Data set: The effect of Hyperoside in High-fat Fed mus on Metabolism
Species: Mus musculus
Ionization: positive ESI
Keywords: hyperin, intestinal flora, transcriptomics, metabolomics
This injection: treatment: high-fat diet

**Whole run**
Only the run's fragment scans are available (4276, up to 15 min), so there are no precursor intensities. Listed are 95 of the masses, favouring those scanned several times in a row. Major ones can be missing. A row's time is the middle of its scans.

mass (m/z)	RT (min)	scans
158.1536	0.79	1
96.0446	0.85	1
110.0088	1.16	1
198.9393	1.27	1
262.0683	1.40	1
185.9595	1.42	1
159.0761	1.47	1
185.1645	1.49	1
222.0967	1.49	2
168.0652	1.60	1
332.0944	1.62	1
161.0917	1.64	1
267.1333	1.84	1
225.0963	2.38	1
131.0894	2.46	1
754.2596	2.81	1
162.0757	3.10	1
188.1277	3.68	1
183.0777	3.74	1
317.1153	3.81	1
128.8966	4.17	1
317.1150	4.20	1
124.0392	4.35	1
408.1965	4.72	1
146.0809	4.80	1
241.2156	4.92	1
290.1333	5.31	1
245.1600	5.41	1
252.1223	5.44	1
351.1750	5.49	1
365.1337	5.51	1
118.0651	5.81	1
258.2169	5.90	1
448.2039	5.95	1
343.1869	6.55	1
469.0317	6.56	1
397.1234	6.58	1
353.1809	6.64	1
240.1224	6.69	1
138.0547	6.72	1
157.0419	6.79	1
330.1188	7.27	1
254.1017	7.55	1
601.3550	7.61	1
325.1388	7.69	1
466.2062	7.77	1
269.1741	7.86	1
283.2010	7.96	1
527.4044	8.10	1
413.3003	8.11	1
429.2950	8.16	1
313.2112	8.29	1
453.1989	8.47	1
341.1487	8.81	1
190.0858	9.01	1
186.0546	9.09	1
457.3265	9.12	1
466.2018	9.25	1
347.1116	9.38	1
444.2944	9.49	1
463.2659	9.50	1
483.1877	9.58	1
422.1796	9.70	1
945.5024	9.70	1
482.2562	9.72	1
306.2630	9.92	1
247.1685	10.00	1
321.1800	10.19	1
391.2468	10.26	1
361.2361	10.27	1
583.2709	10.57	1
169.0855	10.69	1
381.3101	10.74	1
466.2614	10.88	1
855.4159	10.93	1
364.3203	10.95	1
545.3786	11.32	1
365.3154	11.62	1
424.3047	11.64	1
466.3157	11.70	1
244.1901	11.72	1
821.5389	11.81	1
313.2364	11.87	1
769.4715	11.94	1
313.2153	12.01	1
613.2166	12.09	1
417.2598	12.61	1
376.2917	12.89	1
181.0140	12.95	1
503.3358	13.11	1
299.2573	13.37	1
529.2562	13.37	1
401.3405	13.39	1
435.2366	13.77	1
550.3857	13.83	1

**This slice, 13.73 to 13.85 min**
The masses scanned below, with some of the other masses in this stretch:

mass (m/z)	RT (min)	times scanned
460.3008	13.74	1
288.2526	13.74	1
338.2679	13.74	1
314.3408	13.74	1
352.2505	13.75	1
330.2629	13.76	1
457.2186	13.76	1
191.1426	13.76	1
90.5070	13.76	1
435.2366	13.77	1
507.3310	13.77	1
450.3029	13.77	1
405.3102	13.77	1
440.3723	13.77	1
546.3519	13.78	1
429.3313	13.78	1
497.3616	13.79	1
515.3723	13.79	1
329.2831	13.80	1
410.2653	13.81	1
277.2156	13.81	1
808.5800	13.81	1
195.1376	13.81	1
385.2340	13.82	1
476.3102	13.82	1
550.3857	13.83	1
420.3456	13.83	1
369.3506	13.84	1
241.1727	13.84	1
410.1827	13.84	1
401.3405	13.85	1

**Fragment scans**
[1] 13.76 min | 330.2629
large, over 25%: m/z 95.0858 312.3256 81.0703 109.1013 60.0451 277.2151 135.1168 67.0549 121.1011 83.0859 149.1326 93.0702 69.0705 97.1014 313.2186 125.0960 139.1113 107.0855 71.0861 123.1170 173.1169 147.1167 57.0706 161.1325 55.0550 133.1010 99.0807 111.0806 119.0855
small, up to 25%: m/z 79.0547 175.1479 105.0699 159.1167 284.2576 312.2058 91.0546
Ion formula C18H36NO4+; adduct and structure open.
Peaks: 284.2576: C17H34NO2+ (loss of CH2O2); 175.1479: C13H19+; 173.1169: C9H17O3+ (loss of C9H19NO); 161.1325: C12H17+; 159.1167: C12H15+; 149.1326: C11H17+; 147.1167: C11H15+; 139.1113: C9H15O+ (loss of C9H21NO3); 135.1168: C10H15+; 133.1010: C10H13+; 125.0960: C8H13O+; 123.1170: C9H15+; 121.1011: C9H13+; 119.0855: C9H11+; 111.0806: C7H11O+; 109.1013: C8H13+; 107.0855: C8H11+; 105.0699: C8H9+; 99.0807: C6H11O+; 97.1014: C7H13+; 95.0858: C7H11+; 93.0702: C7H9+; 91.0546: C7H7+; 83.0859: C6H11+; 81.0703: C6H9+; 79.0547: C6H7+; 71.0861: C5H11+; 69.0705: C5H9+; 67.0549: C5H7+; 57.0706: C4H9+; 55.0550: C4H7+

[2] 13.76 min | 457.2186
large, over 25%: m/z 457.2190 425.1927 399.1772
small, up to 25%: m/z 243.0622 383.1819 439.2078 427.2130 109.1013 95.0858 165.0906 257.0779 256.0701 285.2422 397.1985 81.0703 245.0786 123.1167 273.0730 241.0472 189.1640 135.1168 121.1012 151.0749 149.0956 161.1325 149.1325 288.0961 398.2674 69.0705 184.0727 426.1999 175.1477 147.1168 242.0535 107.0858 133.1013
Ion C24H34NaO7+, likely [M+Na]+ of C24H34O7; structure open.
Peaks: 457.2190: C24H34NaO7+ (precursor); 439.2078: C24H32NaO6+ (loss of H2O); 425.1927: C23H30NaO6+ (loss of CH4O); 399.1772: C21H28NaO6+ (loss of C3H6O); 397.1985: C22H30NaO5+ (loss of C2H4O2); 383.1819: C21H28NaO5+ (loss of C3H6O2); 273.0730: C13H14NaO5+ (loss of C11H20O2); 257.0779: C13H14NaO4+; 256.0701: C13H13NaO4+•; 245.0786: C12H14NaO4+; 243.0622: C12H12NaO4+; 241.0472: C12H10NaO4+; 189.1640: C14H21+; 175.1477: C13H19+; 165.0906: C10H13O2+; 161.1325: C12H17+; 151.0749: C9H11O2+; 149.1325: C11H17+; 149.0956: C10H13O+; 147.1168: C11H15+; 135.1168: C10H15+; 133.1013: C10H13+; 123.1167: C9H15+; 121.1012: C9H13+; 109.1013: C8H13+; 107.0858: C8H11+; 95.0858: C7H11+; 81.0703: C6H9+; 69.0705: C5H9+

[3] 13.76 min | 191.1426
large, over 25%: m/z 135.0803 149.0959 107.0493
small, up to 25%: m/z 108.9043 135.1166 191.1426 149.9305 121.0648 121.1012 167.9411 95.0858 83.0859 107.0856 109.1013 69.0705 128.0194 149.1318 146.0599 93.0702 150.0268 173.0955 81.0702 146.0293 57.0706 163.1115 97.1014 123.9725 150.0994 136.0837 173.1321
Ion formula C13H19O+; adduct and structure open.
Peaks: 191.1426: C13H19O+ (precursor); 149.0959: C10H13O+ (loss of C3H6); 135.1166: C10H15+ (loss of C3H4O); 135.0803: C9H11O+ (loss of C4H8); 121.1012: C9H13+ (loss of C4H6O); 121.0648: C8H9O+ (loss of C5H10); 107.0856: C8H11+ (loss of C5H8O); 107.0493: C7H7O+ (loss of C6H12); 95.0858: C7H11+ (loss of C6H8O); 83.0859: C6H11+ (loss of C7H8O)

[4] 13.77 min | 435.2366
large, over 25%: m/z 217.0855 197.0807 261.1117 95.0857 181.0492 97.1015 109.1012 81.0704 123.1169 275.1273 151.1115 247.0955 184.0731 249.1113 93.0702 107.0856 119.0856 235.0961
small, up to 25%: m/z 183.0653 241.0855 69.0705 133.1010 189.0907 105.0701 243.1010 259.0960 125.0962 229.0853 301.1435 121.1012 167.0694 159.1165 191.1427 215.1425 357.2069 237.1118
Elutes with scan 2, and together they fit one molecule, C24H34O7, as [M+Na]+ there and [M+H]+ here. The ion is then C24H35O7+.
Peaks: 357.2069: C22H29O4+ (loss of C2H6O3); 301.1435: C18H21O4+ (loss of C6H14O3); 275.1273: C16H19O4+ (loss of C8H16O3); 261.1117: C15H17O4+ (loss of C9H18O3); 259.0960: C15H15O4+ (loss of C9H20O3); 249.1113: C14H17O4+ (loss of C10H18O3); 247.0955: C14H15O4+ (loss of C10H20O3); 243.1010: C15H15O3+ (loss of C9H20O4); 237.1118: C13H17O4+ (loss of C11H18O3); 235.0961: C13H15O4+; 229.0853: C14H13O3+; 217.0855: C13H13O3+; 215.1425: C15H19O+; 197.0807: C10H13O4+; 191.1427: C13H19O+; 189.0907: C12H13O2+; 183.0653: C9H11O4+; 181.0492: C9H9O4+; 167.0694: C9H11O3+; 159.1165: C12H15+; 151.1115: C10H15O+; 133.1010: C10H13+; 125.0962: C8H13O+; 123.1169: C9H15+; 121.1012: C9H13+; 119.0856: C9H11+; 109.1012: C8H13+; 107.0856: C8H11+; 105.0701: C8H9+; 97.1015: C7H13+; 95.0857: C7H11+; 93.0702: C7H9+; 81.0704: C6H9+; 69.0705: C5H9+

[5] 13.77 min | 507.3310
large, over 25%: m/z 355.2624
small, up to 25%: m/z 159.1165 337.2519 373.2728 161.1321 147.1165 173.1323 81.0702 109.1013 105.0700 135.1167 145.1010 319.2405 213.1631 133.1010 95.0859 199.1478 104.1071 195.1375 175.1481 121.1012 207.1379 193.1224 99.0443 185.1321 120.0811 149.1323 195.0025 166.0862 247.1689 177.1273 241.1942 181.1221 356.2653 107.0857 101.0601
Ion formula probably C29H47O7+. The call may need more than this one scan.
Peaks: 373.2728: C24H37O3+ (loss of C5H10O4); 355.2624: C24H35O2+ (loss of C5H12O5); 213.1631: C16H21+; 207.1379: C13H19O2+; 199.1478: C15H19+; 195.1375: C12H19O2+; 193.1224: C12H17O2+; 185.1321: C14H17+; 175.1481: C13H19+; 173.1323: C13H17+; 161.1321: C12H17+; 159.1165: C12H15+; 147.1165: C11H15+; 145.1010: C11H13+; 135.1167: C10H15+; 133.1010: C10H13+; 121.1012: C9H13+; 109.1013: C8H13+; 105.0700: C8H9+; 99.0443: C5H7O2+; 95.0859: C7H11+; 81.0702: C6H9+

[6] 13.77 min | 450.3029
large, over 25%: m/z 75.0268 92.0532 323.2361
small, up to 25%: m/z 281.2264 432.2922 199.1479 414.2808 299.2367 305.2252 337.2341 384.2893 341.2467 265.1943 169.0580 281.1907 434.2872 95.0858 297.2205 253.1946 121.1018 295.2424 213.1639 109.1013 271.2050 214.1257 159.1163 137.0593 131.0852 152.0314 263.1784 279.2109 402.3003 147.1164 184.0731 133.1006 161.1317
Ion C26H44NO3S+, likely [M+H]+ of C26H43NO3S; structure open. Class: Steroids and steroid derivatives.
Chance of each structure for C26H43NO3S [M+H]+: CSCCNC(=O)CC(C)C1CCC2C3C(O)CC4CC(=O)CCC4(C)C3CCC12C (in silico): 0.20; none of these: 0.80
Peaks: 432.2922: C26H42NO2S+ (loss of H2O); 384.2893: C25H38NO2+; 341.2467: C23H33O2+; 323.2361: C23H31O+; 299.2367: C21H31O+ (loss of C5H13NO2S); 281.2264: C21H29+; 199.1479: C15H19+; 95.0858: C7H11+; 92.0532: C3H10NS+; 75.0268: C3H7S+

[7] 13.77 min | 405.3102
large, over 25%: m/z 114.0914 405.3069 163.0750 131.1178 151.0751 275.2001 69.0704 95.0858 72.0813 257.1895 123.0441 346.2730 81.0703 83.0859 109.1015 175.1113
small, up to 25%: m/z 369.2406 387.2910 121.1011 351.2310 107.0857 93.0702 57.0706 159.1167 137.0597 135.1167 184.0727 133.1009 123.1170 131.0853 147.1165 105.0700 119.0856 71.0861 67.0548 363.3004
Precursor loses C2H2O to 363.3004. Candidate ion formulas, none certain: C24H41N2O3+, score 0.66. Top candidate: [M+H]+ of C24H40N2O3. Assuming C24H41N2O3+: fragment formulas: 363.3004 C22H39N2O2+, 346.2730 C22H36NO2+, 275.2001 C18H27O2+, 257.1895 C18H25O+, 175.1113 C12H15O+, 163.0750 C10H11O2+, 159.1167 C12H15+, 151.0751 C9H11O2+, 147.1165 C11H15+, 137.0597 C8H9O2+, 135.1167 C10H15+, 133.1009 C10H13+, 131.1178 C6H15N2O+, 131.0853 C10H11+, 123.1170 C9H15+, 123.0441 C7H7O2+, 121.1011 C9H13+, 119.0856 C9H11+, 114.0914 C6H12NO+, 109.1015 C8H13+, 107.0857 C8H11+, 105.0700 C8H9+, 95.0858 C7H11+, 93.0702 C7H9+, 83.0859 C6H11+, 81.0703 C6H9+, 72.0813 C4H10N+, 71.0861 C5H11+, 69.0704 C5H9+, 67.0548 C5H7+, 57.0706 C4H9+.

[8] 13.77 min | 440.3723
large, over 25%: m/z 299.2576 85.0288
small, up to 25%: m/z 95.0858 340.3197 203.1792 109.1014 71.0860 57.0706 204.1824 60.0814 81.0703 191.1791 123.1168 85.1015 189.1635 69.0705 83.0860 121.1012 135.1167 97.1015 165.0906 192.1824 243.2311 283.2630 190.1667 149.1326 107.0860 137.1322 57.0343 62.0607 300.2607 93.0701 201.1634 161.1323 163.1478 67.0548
Ion formula C26H50NO4+; adduct and structure open. Class: Fatty Acyls.
Peaks: 299.2576: C18H35O3+ (loss of C8H15NO); 283.2630: C18H35O2+ (loss of C8H15NO2); 243.2311: C15H31O2+ (loss of C11H19NO2); 203.1792: C15H23+; 201.1634: C15H21+; 191.1791: C14H23+; 189.1635: C14H21+; 165.0906: C10H13O2+; 163.1478: C12H19+; 161.1323: C12H17+; 149.1326: C11H17+; 137.1322: C10H17+; 135.1167: C10H15+; 123.1168: C9H15+; 121.1012: C9H13+; 109.1014: C8H13+; 107.0860: C8H11+; 97.1015: C7H13+; 95.0858: C7H11+; 93.0701: C7H9+; 85.1015: C6H13+; 85.0288: C4H5O2+; 83.0860: C6H11+; 81.0703: C6H9+; 71.0860: C5H11+; 69.0705: C5H9+; 67.0548: C5H7+; 62.0607: C2H8NO+; 60.0814: C3H10N+; 57.0706: C4H9+; 57.0343: C3H5O+

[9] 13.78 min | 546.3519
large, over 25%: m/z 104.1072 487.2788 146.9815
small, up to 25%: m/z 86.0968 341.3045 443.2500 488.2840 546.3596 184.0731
Ion C26H54NNaO7P+, likely [M+Na]+ of C26H54NO7P; structure open. Class: Glycerophospholipids.
Peaks: 487.2788: C23H45NaO7P+ (loss of C3H9N); 341.3045: C21H41O3+; 146.9815: C2H5NaO4P+; 104.1072: C5H14NO+; 86.0968: C5H12N+

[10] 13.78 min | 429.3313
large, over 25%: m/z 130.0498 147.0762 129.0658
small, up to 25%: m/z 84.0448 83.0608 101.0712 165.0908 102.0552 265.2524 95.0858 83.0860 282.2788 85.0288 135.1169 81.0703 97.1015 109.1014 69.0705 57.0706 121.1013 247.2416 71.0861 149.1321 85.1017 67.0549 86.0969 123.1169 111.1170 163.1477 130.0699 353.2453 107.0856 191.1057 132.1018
Ion C23H45N2O5+, likely [M+H]+ of C23H44N2O5; structure open. Class: Carboxylic acids and derivatives.
Peaks: 282.2788: C18H36NO+ (loss of C5H9NO4); 265.2524: C18H33O+ (loss of C5H12N2O4); 165.0908: C10H13O2+; 147.0762: C5H11N2O3+; 135.1169: C10H15+; 130.0498: C5H8NO3+; 129.0658: C5H9N2O2+; 102.0552: C4H8NO2+; 101.0712: C4H9N2O+; 95.0858: C7H11+; 85.0288: C4H5O2+; 84.0448: C4H6NO+; 83.0860: C6H11+; 83.0608: C4H7N2+

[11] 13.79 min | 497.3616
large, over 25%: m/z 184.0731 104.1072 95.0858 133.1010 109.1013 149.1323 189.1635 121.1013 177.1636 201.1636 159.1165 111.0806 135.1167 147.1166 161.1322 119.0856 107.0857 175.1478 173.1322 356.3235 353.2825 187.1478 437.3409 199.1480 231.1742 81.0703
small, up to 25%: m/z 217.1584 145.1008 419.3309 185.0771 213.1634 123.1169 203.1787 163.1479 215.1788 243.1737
Precursor loses C2H4O2 to 437.3409. Low-mass fragments fit 173.1322 C13H17+, 163.1479 C12H19+, 161.1322 C12H17+, 159.1165 C12H15+, 149.1323 C11H17+, 147.1166 C11H15+, 145.1008 C11H13+, 135.1167 C10H15+, 133.1010 C10H13+, 123.1169 C9H15+, 121.1013 C9H13+, 119.0856 C9H11+, 111.0806 C7H11O+, 109.1013 C8H13+, 107.0857 C8H11+, 104.1072 C5H14NO+, 95.0858 C7H11+, 81.0703 C6H9+. Commonly read as 104.1072 (choline), though other structures fit.

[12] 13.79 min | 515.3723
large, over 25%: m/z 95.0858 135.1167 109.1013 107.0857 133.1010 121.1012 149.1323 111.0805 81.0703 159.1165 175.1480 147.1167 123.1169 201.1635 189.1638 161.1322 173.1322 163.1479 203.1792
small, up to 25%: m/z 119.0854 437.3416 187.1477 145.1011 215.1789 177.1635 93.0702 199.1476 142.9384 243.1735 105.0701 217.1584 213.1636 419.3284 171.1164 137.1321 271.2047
Ion formula C32H51O5+; adduct and structure open. Class: Prenol lipids.
Peaks: 437.3416: C30H45O2+ (loss of C2H6O3); 271.2047: C19H27O+; 243.1735: C17H23O+; 217.1584: C15H21O+; 215.1789: C16H23+; 213.1636: C16H21+; 203.1792: C15H23+; 201.1635: C15H21+; 199.1476: C15H19+; 189.1638: C14H21+; 187.1477: C14H19+; 177.1635: C13H21+; 175.1480: C13H19+; 173.1322: C13H17+; 171.1164: C13H15+; 163.1479: C12H19+; 161.1322: C12H17+; 159.1165: C12H15+; 149.1323: C11H17+; 147.1167: C11H15+; 145.1011: C11H13+; 137.1321: C10H17+; 135.1167: C10H15+; 133.1010: C10H13+; 123.1169: C9H15+; 121.1012: C9H13+; 119.0854: C9H11+; 111.0805: C7H11O+; 109.1013: C8H13+; 107.0857: C8H11+; 105.0701: C8H9+; 95.0858: C7H11+; 93.0702: C7H9+; 81.0703: C6H9+

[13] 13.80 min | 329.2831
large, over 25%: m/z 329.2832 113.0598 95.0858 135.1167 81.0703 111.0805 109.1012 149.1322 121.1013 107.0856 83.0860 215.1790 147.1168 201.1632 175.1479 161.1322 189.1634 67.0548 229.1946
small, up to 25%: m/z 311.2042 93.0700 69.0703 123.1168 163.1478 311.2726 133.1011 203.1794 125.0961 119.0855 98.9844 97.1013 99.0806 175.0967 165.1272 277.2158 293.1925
Ion formula probably C23H37O+.
Peaks: 329.2832: C23H37O+ (precursor); 311.2726: C23H35+ (loss of H2O); 229.1946: C17H25+ (loss of C6H12O); 215.1790: C16H23+ (loss of C7H14O); 203.1794: C15H23+ (loss of C8H14O); 201.1632: C15H21+ (loss of C8H16O); 189.1634: C14H21+ (loss of C9H16O); 175.1479: C13H19+ (loss of C10H18O); 165.1272: C11H17O+ (loss of C12H20); 163.1478: C12H19+ (loss of C11H18O); 161.1322: C12H17+ (loss of C11H20O); 149.1322: C11H17+ (loss of C12H20O); 147.1168: C11H15+ (loss of C12H22O); 135.1167: C10H15+ (loss of C13H22O); 133.1011: C10H13+ (loss of C13H24O); 125.0961: C8H13O+; 123.1168: C9H15+; 121.1013: C9H13+; 119.0855: C9H11+; 111.0805: C7H11O+; 109.1012: C8H13+; 107.0856: C8H11+; 99.0806: C6H11O+; 97.1013: C7H13+; 95.0858: C7H11+; 93.0700: C7H9+; 83.0860: C6H11+; 81.0703: C6H9+; 69.0703: C5H9+; 67.0548: C5H7+

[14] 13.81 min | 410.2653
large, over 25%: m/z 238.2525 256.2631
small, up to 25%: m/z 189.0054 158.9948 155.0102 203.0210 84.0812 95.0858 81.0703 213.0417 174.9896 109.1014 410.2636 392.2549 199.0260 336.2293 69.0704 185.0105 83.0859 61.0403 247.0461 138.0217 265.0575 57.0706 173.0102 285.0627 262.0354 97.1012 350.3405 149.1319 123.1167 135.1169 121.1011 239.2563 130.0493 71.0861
Ion C19H41NO6P+, likely [M+H]+ of C19H40NO6P; structure open.
Peaks: 410.2636: C19H41NO6P+ (precursor); 392.2549: C19H39NO5P+ (loss of H2O); 336.2293: C16H35NO4P+ (loss of C3H6O2); 256.2631: C16H34NO+ (loss of C3H7O5P); 238.2525: C16H32N+ (loss of C3H9O6P); 155.0102: C3H8O5P+; 109.1014: C8H13+; 95.0858: C7H11+; 84.0812: C5H10N+; 83.0859: C6H11+; 81.0703: C6H9+; 69.0704: C5H9+

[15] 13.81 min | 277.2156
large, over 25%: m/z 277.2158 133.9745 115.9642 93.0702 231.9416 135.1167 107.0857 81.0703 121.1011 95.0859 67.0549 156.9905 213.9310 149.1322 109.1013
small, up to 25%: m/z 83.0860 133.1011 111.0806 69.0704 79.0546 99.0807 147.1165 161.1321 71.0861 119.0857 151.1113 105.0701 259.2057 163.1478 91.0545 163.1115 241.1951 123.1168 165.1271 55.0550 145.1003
Ion formula C18H29O2+; adduct and structure open.
Peaks: 277.2158: C18H29O2+ (precursor); 259.2057: C18H27O+ (loss of H2O); 241.1951: C18H25+ (loss of 2 H2O); 165.1271: C11H17O+ (loss of C7H12O); 163.1478: C12H19+ (loss of C6H10O2); 163.1115: C11H15O+ (loss of C7H14O); 161.1321: C12H17+ (loss of C6H12O2); 151.1113: C10H15O+ (loss of C8H14O); 149.1322: C11H17+ (loss of C7H12O2); 147.1165: C11H15+ (loss of C7H14O2); 145.1003: C11H13+ (loss of C7H16O2); 135.1167: C10H15+ (loss of C8H14O2); 133.1011: C10H13+ (loss of C8H16O2); 123.1168: C9H15+ (loss of C9H14O2); 121.1011: C9H13+ (loss of C9H16O2); 119.0857: C9H11+ (loss of C9H18O2); 111.0806: C7H11O+ (loss of C11H18O); 109.1013: C8H13+ (loss of C10H16O2); 107.0857: C8H11+ (loss of C10H18O2); 105.0701: C8H9+ (loss of C10H20O2); 99.0807: C6H11O+ (loss of C12H18O); 95.0859: C7H11+ (loss of C11H18O2); 93.0702: C7H9+ (loss of C11H20O2); 91.0545: C7H7+ (loss of C11H22O2); 83.0860: C6H11+ (loss of C12H18O2); 81.0703: C6H9+ (loss of C12H20O2); 79.0546: C6H7+ (loss of C12H22O2); 71.0861: C5H11+; 69.0704: C5H9+; 67.0549: C5H7+; 55.0550: C4H7+

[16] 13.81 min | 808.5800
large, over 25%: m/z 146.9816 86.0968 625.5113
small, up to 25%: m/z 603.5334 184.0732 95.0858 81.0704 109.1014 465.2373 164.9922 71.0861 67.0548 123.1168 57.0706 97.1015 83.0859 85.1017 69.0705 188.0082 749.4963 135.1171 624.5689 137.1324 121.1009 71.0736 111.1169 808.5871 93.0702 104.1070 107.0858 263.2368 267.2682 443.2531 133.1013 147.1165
Ion formula probably C44H84NNaO8P+. Class: Glycerophospholipids.
Peaks: 808.5871: C44H84NNaO8P+ (precursor); 146.9816: C2H5NaO4P+; 109.1014: C8H13+; 95.0858: C7H11+; 86.0968: C5H12N+; 81.0704: C6H9+

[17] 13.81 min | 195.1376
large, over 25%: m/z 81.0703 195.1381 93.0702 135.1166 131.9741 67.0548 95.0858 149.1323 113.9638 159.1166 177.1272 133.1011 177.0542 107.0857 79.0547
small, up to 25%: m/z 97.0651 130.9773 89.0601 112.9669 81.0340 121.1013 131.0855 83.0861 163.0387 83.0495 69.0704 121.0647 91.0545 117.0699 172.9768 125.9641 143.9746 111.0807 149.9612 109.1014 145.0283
Ion formula C12H19O2+; adduct and structure open.
Peaks: 195.1381: C12H19O2+ (precursor); 177.1272: C12H17O+ (loss of H2O); 159.1166: C12H15+ (loss of 2 H2O); 149.1323: C11H17+ (loss of CH2O2); 135.1166: C10H15+ (loss of C2H4O2); 133.1011: C10H13+ (loss of C2H6O2); 131.0855: C10H11+; 121.1013: C9H13+ (loss of C3H6O2); 121.0647: C8H9O+ (loss of C4H10O); 117.0699: C9H9+; 111.0807: C7H11O+ (loss of C5H8O); 109.1014: C8H13+ (loss of C4H6O2); 107.0857: C8H11+ (loss of C4H8O2); 97.0651: C6H9O+ (loss of C6H10O); 95.0858: C7H11+ (loss of C5H8O2); 93.0702: C7H9+ (loss of C5H10O2); 91.0545: C7H7+ (loss of C5H12O2); 83.0861: C6H11+ (loss of C6H8O2); 83.0495: C5H7O+ (loss of C7H12O); 81.0703: C6H9+ (loss of C6H10O2); 81.0340: C5H5O+ (loss of C7H14O); 79.0547: C6H7+ (loss of C6H12O2); 69.0704: C5H9+ (loss of C7H10O2); 67.0548: C5H7+ (loss of C7H12O2)

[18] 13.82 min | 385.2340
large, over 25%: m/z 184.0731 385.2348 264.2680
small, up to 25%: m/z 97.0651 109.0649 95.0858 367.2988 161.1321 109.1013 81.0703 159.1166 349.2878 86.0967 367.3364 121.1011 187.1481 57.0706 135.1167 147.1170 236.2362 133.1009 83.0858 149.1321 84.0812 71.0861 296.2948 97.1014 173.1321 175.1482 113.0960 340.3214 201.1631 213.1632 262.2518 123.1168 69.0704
Low-mass fragments fit 173.1321 C13H17+, 161.1321 C12H17+, 159.1166 C12H15+, 149.1321 C11H17+, 147.1170 C11H15+, 135.1167 C10H15+, 133.1009 C10H13+, 123.1168 C9H15+, 121.1011 C9H13+, 113.0960 C7H13O+, 109.1013 C8H13+, 109.0649 C7H9O+, 97.1014 C7H13+, 97.0651 C6H9O+, 95.0858 C7H11+, 86.0967 C5H12N+, 84.0812 C5H10N+, 83.0858 C6H11+, 81.0703 C6H9+.

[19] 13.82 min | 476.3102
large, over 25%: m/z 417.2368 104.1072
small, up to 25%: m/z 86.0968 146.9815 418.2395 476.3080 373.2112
Probably LPC O-14:0, C22H48NO6P, as [M+Na]+.
Peaks: 476.3080: C22H48NNaO6P+ (precursor); 417.2368: C19H39NaO6P+ (loss of C3H9N); 146.9815: C2H5NaO4P+; 104.1072: C5H14NO+; 86.0968: C5H12N+

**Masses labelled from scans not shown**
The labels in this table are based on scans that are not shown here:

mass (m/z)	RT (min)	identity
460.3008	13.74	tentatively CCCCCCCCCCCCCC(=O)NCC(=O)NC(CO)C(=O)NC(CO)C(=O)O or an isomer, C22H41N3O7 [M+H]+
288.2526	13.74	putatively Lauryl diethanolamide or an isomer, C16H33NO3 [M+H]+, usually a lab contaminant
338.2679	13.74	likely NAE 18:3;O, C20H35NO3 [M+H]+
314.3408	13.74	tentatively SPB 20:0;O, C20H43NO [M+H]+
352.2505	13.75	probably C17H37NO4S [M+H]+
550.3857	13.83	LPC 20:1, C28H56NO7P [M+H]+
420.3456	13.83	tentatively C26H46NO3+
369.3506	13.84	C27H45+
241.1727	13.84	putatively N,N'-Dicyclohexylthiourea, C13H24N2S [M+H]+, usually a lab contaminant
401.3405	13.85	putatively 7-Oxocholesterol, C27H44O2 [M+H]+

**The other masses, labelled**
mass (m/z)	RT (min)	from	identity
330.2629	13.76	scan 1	C18H36NO4+
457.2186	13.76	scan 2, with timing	probably [M+Na]+ of the molecule that gives 435.2366 (C24H34O7)
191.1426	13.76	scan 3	C13H19O+
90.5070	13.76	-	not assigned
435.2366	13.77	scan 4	probably C24H34O7 [M+H]+
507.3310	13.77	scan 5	tentatively C29H47O7+
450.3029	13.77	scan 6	probably C26H43NO3S [M+H]+
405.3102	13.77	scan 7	not assigned
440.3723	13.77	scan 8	C26H50NO4+
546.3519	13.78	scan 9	probably C26H54NO7P [M+Na]+
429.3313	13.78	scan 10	probably C23H44N2O5 [M+H]+
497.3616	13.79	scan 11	not assigned
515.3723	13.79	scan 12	C32H51O5+
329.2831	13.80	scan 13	tentatively C23H37O+
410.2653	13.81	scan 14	probably C19H40NO6P [M+H]+
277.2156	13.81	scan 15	C18H29O2+
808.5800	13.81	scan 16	tentatively C44H84NNaO8P+
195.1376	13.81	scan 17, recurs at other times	C12H19O2+ (perhaps background, or a peak's tail)
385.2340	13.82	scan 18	not assigned
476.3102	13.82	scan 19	likely LPC O-14:0, C22H48NO6P [M+Na]+
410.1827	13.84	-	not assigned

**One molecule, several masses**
- At 13.77 min, 2 masses probably come from one molecule, C24H34O7: 435.2366 [M+H]+ and 457.2186 [M+Na]+.